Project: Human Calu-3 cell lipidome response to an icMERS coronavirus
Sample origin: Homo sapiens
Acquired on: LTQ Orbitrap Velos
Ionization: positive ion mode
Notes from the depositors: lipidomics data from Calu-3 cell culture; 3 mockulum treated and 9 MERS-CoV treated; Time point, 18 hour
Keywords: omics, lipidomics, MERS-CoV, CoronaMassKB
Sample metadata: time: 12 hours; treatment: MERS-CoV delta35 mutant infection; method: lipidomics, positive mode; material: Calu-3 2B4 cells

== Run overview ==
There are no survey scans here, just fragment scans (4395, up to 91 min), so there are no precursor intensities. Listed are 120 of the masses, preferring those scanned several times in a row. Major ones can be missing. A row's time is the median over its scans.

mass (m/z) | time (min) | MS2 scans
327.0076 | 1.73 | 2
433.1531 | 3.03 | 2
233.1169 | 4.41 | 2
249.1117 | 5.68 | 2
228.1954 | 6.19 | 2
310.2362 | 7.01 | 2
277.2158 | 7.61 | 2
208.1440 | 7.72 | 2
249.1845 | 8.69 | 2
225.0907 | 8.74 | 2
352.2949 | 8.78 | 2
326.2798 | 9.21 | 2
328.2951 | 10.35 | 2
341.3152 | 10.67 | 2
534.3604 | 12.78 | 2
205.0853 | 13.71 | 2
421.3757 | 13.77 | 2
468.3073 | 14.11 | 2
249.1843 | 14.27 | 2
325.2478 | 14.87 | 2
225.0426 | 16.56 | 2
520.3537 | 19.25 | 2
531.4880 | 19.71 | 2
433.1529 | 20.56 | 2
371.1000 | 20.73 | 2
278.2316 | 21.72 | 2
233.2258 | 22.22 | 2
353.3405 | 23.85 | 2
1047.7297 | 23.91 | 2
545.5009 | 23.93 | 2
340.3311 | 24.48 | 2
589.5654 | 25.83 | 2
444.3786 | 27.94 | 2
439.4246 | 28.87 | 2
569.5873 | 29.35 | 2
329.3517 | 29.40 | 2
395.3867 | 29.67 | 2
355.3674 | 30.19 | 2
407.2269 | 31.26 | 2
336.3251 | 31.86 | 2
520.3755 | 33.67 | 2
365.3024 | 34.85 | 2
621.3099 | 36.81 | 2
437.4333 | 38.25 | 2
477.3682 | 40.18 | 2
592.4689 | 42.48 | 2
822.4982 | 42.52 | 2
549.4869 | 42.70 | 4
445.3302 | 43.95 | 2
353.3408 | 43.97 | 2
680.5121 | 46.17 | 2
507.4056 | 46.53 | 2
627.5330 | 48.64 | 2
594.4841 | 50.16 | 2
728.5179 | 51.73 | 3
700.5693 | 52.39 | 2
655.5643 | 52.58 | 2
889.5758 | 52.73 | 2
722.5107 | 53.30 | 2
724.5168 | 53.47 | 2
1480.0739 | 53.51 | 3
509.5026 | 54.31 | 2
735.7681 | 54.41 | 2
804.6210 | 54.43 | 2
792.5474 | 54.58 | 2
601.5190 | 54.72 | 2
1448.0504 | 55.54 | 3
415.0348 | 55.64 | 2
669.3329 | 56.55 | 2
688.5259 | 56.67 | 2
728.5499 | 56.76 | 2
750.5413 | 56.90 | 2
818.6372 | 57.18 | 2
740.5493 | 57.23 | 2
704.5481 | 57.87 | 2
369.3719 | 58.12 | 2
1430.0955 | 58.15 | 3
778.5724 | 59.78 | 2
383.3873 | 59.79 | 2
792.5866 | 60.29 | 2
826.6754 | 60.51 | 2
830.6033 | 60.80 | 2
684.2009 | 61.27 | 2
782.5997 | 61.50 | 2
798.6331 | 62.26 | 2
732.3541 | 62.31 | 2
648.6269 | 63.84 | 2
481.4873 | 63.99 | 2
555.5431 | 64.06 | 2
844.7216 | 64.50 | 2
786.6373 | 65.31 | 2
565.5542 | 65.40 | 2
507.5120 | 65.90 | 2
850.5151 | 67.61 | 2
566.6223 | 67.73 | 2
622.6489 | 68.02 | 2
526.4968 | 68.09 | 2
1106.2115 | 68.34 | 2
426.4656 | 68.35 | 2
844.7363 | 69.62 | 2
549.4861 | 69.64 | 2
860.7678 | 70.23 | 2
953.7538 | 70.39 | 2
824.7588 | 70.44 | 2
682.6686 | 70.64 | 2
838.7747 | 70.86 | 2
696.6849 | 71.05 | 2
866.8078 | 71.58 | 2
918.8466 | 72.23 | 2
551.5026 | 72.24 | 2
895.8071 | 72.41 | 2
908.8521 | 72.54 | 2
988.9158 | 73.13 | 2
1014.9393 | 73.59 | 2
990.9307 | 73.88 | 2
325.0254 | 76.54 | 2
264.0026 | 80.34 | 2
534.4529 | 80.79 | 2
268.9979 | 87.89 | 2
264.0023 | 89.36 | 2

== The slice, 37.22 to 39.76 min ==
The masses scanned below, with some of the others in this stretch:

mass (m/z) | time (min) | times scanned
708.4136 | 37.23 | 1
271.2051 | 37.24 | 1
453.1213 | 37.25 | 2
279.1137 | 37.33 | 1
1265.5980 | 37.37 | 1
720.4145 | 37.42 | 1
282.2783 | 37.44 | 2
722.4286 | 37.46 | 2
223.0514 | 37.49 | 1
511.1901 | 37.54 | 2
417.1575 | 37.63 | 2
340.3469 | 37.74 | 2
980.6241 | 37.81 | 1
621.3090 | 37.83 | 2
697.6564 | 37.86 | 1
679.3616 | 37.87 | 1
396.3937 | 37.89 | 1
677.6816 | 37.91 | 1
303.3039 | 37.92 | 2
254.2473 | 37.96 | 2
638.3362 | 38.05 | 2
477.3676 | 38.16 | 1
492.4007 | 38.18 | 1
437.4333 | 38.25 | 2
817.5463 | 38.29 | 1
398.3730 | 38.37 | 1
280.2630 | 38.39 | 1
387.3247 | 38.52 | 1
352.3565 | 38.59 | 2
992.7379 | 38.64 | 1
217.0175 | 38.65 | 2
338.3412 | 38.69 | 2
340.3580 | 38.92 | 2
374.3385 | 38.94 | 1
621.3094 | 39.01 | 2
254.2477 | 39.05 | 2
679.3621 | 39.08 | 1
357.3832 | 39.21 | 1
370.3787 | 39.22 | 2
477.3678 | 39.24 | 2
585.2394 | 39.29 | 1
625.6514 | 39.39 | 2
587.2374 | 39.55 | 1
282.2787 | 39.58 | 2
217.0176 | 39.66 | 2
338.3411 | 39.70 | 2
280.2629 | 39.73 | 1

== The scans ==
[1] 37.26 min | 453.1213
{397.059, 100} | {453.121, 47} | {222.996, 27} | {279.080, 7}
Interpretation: Precursor loses C4H8 to 397.059. Candidate ion formulas, none certain: C16H22N4NaO10+, score 0.24. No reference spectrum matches.

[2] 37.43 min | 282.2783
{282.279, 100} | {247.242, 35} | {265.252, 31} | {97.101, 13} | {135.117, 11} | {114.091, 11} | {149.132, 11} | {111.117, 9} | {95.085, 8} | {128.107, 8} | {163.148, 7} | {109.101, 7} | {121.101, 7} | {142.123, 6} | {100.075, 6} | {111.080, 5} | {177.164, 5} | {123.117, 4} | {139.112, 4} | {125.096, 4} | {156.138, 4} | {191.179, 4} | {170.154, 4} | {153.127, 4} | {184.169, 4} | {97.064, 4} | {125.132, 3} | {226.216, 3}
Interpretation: FA 18:1 amide, C18H35NO, [M+H]+ (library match).
Fragment ions: 282.279: C18H36NO+ precursor; 265.252: C18H33O+; 247.242: C18H31+; 226.216: C14H28NO+; 184.169: C11H22NO+; 170.154: C10H20NO+; 156.138: C9H18NO+; 153.127: C10H17O+; 149.132: C11H17+; 142.123: C8H16NO+; 139.112: C9H15O+; 135.117: C10H15+; 128.107: C7H14NO+; 125.132: C9H17+; 125.096: C8H13O+; 123.117: C9H15+; 121.101: C9H13+; 114.091: C6H12NO+; 111.117: C8H15+; 111.080: C7H11O+; 109.101: C8H13+; 100.075: C5H10NO+; 97.101: C7H13+; 97.064: C6H9O+; 95.085: C7H11+

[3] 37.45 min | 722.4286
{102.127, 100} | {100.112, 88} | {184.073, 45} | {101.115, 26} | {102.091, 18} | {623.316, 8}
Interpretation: Fragments with one fitting formula: 102.127 C6H16N+, 102.091 C5H12NO+, 100.112 C6H14N+. No confident formula. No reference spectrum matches.

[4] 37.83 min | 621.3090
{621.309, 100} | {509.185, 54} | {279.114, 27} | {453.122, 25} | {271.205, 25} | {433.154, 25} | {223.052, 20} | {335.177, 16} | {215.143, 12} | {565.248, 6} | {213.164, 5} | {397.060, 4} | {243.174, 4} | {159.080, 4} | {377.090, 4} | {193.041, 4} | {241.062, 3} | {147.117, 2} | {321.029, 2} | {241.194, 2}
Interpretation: C33H51O7P2+; most likely C33H50O7P2 as [M+H]+. No structure assigned. Confidence 0.96. Class: Benzene and substituted derivatives.
Fragment ions: 621.309: C33H51O7P2+ precursor; 565.248: C29H43O7P2+; 509.185: C25H35O7P2+; 453.122: C21H27O7P2+; 433.154: C19H31O7P2+; 397.060: C17H19O7P2+; 377.090: C15H23O7P2+; 335.177: C19H28O3P+; 321.029: C11H15O7P2+; 279.114: C15H20O3P+; 271.205: C19H27O+; 243.174: C17H23O+; 241.194: C18H25+; 241.062: C11H14O4P+; 223.052: C11H12O3P+; 215.143: C15H19O+; 213.164: C16H21+; 159.080: C11H11O+; 147.117: C11H15+

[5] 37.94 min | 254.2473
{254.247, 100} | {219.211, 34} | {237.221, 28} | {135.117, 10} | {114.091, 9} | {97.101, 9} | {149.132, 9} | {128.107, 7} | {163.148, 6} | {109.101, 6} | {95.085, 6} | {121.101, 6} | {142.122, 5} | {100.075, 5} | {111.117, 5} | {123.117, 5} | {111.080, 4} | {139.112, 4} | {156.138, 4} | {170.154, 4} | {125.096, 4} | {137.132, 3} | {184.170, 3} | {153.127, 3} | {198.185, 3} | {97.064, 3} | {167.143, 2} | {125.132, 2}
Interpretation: C16H32NO+; most likely C16H31NO as [M+H]+. No structure assigned. Confidence 0.91. Class: Fatty Acyls.
Fragment ions: 254.247: C16H32NO+ precursor; 237.221: C16H29O+; 219.211: C16H27+; 198.185: C12H24NO+; 184.170: C11H22NO+; 170.154: C10H20NO+; 167.143: C11H19O+; 156.138: C9H18NO+; 153.127: C10H17O+; 142.122: C8H16NO+; 139.112: C9H15O+; 137.132: C10H17+; 135.117: C10H15+; 128.107: C7H14NO+; 125.132: C9H17+; 125.096: C8H13O+; 123.117: C9H15+; 121.101: C9H13+; 114.091: C6H12NO+; 111.117: C8H15+; 111.080: C7H11O+; 109.101: C8H13+; 100.075: C5H10NO+; 97.101: C7H13+; 97.064: C6H9O+; 95.085: C7H11+

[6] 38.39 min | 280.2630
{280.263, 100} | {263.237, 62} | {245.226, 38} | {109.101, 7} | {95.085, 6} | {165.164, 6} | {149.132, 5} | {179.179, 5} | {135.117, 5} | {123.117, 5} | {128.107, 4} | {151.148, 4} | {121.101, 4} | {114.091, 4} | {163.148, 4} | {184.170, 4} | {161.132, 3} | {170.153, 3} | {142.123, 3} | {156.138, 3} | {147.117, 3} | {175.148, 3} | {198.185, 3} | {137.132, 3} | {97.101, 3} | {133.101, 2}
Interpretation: The ion is C18H34NO+. Confidence 1.00. Class: Fatty Acyls.
Fragment ions: 280.263: C18H34NO+ precursor; 263.237: C18H31O+; 245.226: C18H29+; 198.185: C12H24NO+; 184.170: C11H22NO+; 179.179: C13H23+; 170.153: C10H20NO+; 165.164: C12H21+; 163.148: C12H19+; 156.138: C9H18NO+; 151.148: C11H19+; 149.132: C11H17+; 147.117: C11H15+; 142.123: C8H16NO+; 137.132: C10H17+; 135.117: C10H15+; 133.101: C10H13+; 128.107: C7H14NO+; 123.117: C9H15+; 121.101: C9H13+; 114.091: C6H12NO+; 109.101: C8H13+; 97.101: C7H13+; 95.085: C7H11+

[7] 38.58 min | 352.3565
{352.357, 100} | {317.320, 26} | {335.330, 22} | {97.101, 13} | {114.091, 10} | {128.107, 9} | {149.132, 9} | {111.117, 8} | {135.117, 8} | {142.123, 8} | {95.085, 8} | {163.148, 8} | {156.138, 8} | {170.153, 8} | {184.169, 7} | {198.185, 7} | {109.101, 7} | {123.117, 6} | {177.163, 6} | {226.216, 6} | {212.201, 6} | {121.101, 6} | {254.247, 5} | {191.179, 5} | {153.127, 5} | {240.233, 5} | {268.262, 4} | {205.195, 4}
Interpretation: C23H46NO+; most likely C23H45NO as [M+H]+. No structure assigned. Confidence 0.97. Class: Fatty Acyls.
Fragment ions: 352.357: C23H46NO+ precursor; 335.330: C23H43O+; 317.320: C23H41+; 268.262: C17H34NO+; 254.247: C16H32NO+; 240.233: C15H30NO+; 226.216: C14H28NO+; 212.201: C13H26NO+; 198.185: C12H24NO+; 191.179: C14H23+; 184.169: C11H22NO+; 177.163: C13H21+; 170.153: C10H20NO+; 163.148: C12H19+; 156.138: C9H18NO+; 153.127: C10H17O+; 149.132: C11H17+; 142.123: C8H16NO+; 135.117: C10H15+; 128.107: C7H14NO+; 123.117: C9H15+; 121.101: C9H13+; 114.091: C6H12NO+; 111.117: C8H15+; 109.101: C8H13+; 97.101: C7H13+; 95.085: C7H11+

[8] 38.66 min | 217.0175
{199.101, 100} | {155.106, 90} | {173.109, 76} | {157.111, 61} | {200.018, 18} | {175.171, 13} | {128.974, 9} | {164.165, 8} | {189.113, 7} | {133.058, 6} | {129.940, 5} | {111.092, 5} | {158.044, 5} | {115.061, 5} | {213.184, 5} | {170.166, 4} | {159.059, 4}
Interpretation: No confident formula. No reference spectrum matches.

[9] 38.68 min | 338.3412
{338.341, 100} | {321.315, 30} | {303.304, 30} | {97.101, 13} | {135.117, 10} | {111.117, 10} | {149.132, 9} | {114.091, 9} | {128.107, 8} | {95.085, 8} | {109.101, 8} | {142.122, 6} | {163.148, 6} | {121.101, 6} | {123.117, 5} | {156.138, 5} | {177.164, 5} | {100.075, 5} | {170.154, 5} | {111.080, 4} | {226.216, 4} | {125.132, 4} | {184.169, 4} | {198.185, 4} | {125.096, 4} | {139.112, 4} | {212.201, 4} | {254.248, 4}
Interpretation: C22H43NO, seen as [M+H]+: FA 22:1 amide. Class: fatty acid amide.
Fragment ions: 338.341: C22H44NO+ precursor; 321.315: C22H41O+; 303.304: C22H39+; 254.248: C16H32NO+; 226.216: C14H28NO+; 212.201: C13H26NO+; 198.185: C12H24NO+; 184.169: C11H22NO+; 177.164: C13H21+; 170.154: C10H20NO+; 163.148: C12H19+; 156.138: C9H18NO+; 149.132: C11H17+; 142.122: C8H16NO+; 139.112: C9H15O+; 135.117: C10H15+; 128.107: C7H14NO+; 125.132: C9H17+; 123.117: C9H15+; 121.101: C9H13+; 114.091: C6H12NO+; 111.117: C8H15+; 109.101: C8H13+; 97.101: C7H13+

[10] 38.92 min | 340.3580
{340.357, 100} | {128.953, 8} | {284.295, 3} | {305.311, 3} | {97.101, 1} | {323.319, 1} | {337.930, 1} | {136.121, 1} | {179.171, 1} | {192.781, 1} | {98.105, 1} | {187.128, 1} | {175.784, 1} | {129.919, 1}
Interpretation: Precursor loses C4H8 to 284.295. Fragments with one fitting formula: 97.101 C7H13+. No confident formula. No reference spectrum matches.

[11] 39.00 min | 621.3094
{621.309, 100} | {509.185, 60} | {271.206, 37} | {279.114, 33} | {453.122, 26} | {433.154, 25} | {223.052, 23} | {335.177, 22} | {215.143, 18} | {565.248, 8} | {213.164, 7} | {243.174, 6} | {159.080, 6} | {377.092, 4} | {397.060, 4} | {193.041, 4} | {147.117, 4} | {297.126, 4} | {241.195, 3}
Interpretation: C33H51O7P2+; most likely C33H50O7P2 as [M+H]+. No structure assigned. Confidence 0.96.
Fragment ions: 621.309: C33H51O7P2+ precursor; 565.248: C29H43O7P2+; 509.185: C25H35O7P2+; 453.122: C21H27O7P2+; 433.154: C19H31O7P2+; 397.060: C17H19O7P2+; 377.092: C15H23O7P2+; 335.177: C19H28O3P+; 297.126: C15H22O4P+; 279.114: C15H20O3P+; 271.206: C19H27O+; 243.174: C17H23O+; 241.195: C18H25+; 223.052: C11H12O3P+; 215.143: C15H19O+; 213.164: C16H21+; 159.080: C11H11O+; 147.117: C11H15+

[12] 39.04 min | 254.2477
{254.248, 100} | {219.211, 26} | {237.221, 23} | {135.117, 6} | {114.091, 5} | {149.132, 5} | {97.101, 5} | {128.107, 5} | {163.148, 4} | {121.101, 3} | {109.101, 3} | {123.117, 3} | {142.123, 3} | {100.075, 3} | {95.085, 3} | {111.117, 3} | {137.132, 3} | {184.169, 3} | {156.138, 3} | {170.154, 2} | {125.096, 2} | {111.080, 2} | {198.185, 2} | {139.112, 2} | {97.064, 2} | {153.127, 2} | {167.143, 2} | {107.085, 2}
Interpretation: C16H32NO+; most likely C16H31NO as [M+H]+. No structure assigned. Confidence 0.91. Class: Fatty Acyls.
Fragment ions: 254.248: C16H32NO+ precursor; 237.221: C16H29O+; 219.211: C16H27+; 198.185: C12H24NO+; 184.169: C11H22NO+; 170.154: C10H20NO+; 167.143: C11H19O+; 156.138: C9H18NO+; 153.127: C10H17O+; 142.123: C8H16NO+; 139.112: C9H15O+; 137.132: C10H17+; 135.117: C10H15+; 128.107: C7H14NO+; 125.096: C8H13O+; 123.117: C9H15+; 121.101: C9H13+; 114.091: C6H12NO+; 111.117: C8H15+; 111.080: C7H11O+; 109.101: C8H13+; 107.085: C8H11+; 100.075: C5H10NO+; 97.101: C7H13+; 97.064: C6H9O+; 95.085: C7H11+

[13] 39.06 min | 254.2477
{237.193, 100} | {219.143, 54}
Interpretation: The ion is C16H32NO+. This scan alone may not settle the call. Much of the strong signal is not assigned to this ion.

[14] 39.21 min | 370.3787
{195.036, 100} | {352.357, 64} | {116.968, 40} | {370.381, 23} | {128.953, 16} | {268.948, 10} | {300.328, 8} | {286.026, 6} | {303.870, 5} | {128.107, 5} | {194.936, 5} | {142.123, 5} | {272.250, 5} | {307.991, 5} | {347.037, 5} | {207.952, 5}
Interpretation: Fragments with one fitting formula: 142.123 C8H16NO+, 128.107 C7H14NO+. No confident formula. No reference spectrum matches.

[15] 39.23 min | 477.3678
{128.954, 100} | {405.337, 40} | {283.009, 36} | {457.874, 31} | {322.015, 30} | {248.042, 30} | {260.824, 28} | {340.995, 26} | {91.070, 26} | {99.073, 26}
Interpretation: Best ion formula, uncertain: C28H49N2O4+. This scan alone may not settle the call.

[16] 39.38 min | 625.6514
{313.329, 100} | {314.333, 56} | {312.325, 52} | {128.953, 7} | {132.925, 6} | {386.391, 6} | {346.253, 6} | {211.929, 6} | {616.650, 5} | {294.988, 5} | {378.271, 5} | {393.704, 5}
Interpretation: Best ion formula, uncertain: C40H83N2O2+. The selected precursor is its M+2 isotope peak.

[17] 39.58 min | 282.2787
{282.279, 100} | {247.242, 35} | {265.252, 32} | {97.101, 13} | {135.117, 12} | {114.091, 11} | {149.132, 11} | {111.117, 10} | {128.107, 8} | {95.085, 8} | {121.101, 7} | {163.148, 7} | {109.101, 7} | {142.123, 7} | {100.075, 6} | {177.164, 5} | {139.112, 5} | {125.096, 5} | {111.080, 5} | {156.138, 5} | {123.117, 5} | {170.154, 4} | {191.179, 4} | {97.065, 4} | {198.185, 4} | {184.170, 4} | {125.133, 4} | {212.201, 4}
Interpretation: Lipid FA 18:1 amide (C18H35NO, [M+H]+), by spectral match.
Fragment ions: 282.279: C18H36NO+ precursor; 265.252: C18H33O+; 247.242: C18H31+; 212.201: C13H26NO+; 198.185: C12H24NO+; 184.170: C11H22NO+; 170.154: C10H20NO+; 156.138: C9H18NO+; 149.132: C11H17+; 142.123: C8H16NO+; 139.112: C9H15O+; 135.117: C10H15+; 128.107: C7H14NO+; 125.133: C9H17+; 125.096: C8H13O+; 123.117: C9H15+; 121.101: C9H13+; 114.091: C6H12NO+; 111.117: C8H15+; 111.080: C7H11O+; 109.101: C8H13+; 100.075: C5H10NO+; 97.101: C7H13+; 97.065: C6H9O+; 95.085: C7H11+

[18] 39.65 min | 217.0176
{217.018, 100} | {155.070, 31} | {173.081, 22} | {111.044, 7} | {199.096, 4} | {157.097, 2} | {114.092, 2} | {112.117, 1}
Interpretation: Fragments with one fitting formula: 111.044 C6H7O2+. No confident formula. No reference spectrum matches.

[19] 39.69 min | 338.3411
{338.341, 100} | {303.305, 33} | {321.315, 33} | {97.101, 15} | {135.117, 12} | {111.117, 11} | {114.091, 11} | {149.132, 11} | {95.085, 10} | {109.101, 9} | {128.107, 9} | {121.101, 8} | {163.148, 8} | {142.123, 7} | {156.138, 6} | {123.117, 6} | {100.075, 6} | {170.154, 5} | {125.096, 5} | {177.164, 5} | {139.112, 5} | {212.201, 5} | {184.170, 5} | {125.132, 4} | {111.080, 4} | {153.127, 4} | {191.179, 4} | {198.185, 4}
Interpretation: Lipid FA 22:1 amide (C22H43NO, [M+H]+), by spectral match. Belongs to fatty acid amide.
Fragment ions: 338.341: C22H44NO+ precursor; 321.315: C22H41O+; 303.305: C22H39+; 212.201: C13H26NO+; 198.185: C12H24NO+; 184.170: C11H22NO+; 177.164: C13H21+; 170.154: C10H20NO+; 163.148: C12H19+; 156.138: C9H18NO+; 153.127: C10H17O+; 149.132: C11H17+; 142.123: C8H16NO+; 139.112: C9H15O+; 135.117: C10H15+; 128.107: C7H14NO+; 125.132: C9H17+; 123.117: C9H15+; 121.101: C9H13+; 114.091: C6H12NO+; 111.117: C8H15+; 109.101: C8H13+; 97.101: C7H13+

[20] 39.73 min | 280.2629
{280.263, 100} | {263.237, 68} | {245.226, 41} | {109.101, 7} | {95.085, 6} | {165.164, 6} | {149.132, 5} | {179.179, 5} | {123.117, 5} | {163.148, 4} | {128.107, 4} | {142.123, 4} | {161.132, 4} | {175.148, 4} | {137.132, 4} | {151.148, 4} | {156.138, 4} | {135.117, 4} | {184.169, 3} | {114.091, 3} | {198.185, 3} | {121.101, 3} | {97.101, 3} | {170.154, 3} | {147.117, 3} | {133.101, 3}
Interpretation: The ion is C18H34NO+. Confidence 1.00. Class: Fatty Acyls.
Fragment ions: 280.263: C18H34NO+ precursor; 263.237: C18H31O+; 245.226: C18H29+; 198.185: C12H24NO+; 184.169: C11H22NO+; 179.179: C13H23+; 170.154: C10H20NO+; 165.164: C12H21+; 163.148: C12H19+; 156.138: C9H18NO+; 151.148: C11H19+; 149.132: C11H17+; 147.117: C11H15+; 142.123: C8H16NO+; 137.132: C10H17+; 135.117: C10H15+; 133.101: C10H13+; 128.107: C7H14NO+; 123.117: C9H15+; 121.101: C9H13+; 114.091: C6H12NO+; 109.101: C8H13+; 97.101: C7H13+; 95.085: C7H11+

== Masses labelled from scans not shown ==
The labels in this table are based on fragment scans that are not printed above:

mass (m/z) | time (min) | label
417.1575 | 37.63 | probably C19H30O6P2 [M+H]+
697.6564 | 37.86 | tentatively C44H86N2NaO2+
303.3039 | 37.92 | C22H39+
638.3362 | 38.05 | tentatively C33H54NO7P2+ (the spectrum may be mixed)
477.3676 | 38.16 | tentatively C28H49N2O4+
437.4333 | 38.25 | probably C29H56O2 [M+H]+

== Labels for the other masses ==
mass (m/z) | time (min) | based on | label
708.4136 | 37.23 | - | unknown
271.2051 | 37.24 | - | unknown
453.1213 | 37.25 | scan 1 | unknown
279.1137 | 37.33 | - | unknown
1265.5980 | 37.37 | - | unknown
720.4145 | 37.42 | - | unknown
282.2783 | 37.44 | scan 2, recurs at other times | putatively FA 18:1 amide, C18H35NO [M+H]+, usually a lab contaminant (perhaps background, or a peak's tail)
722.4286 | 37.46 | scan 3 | unknown
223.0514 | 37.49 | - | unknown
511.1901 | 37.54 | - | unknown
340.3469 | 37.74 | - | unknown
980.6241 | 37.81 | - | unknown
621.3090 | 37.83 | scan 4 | probably C33H50O7P2 [M+H]+
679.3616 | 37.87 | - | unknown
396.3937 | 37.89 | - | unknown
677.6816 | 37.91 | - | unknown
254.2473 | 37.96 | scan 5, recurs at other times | probably C16H31NO [M+H]+ (perhaps background, or a peak's tail)
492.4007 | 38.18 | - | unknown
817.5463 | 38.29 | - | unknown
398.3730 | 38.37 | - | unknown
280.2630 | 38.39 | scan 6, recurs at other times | C18H34NO+ (perhaps background, or a peak's tail)
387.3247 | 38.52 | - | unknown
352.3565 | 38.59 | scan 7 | probably C23H45NO [M+H]+
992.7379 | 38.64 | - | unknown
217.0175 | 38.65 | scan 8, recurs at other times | unknown (perhaps background, or a peak's tail)
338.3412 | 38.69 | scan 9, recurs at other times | putatively FA 22:1 amide, C22H43NO [M+H]+, usually a lab contaminant (perhaps background, or a peak's tail)
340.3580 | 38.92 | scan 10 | unknown
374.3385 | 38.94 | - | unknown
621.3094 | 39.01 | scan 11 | probably C33H50O7P2 [M+H]+
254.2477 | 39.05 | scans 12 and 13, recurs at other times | probably C16H31NO [M+H]+ (perhaps background, or a peak's tail)
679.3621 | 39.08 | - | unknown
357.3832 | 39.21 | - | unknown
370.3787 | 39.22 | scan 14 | unknown
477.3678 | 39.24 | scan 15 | tentatively C28H49N2O4+
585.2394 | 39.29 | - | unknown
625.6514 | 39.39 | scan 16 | perhaps an isotope peak of C40H83N2O2+
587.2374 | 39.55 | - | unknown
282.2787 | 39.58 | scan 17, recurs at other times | putatively FA 18:1 amide, C18H35NO [M+H]+, usually a lab contaminant (perhaps background, or a peak's tail)
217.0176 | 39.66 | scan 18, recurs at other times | unknown (perhaps background, or a peak's tail)
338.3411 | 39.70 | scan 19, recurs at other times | putatively FA 22:1 amide, C22H43NO [M+H]+, usually a lab contaminant (perhaps background, or a peak's tail)
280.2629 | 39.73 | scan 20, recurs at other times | C18H34NO+ (perhaps background, or a peak's tail)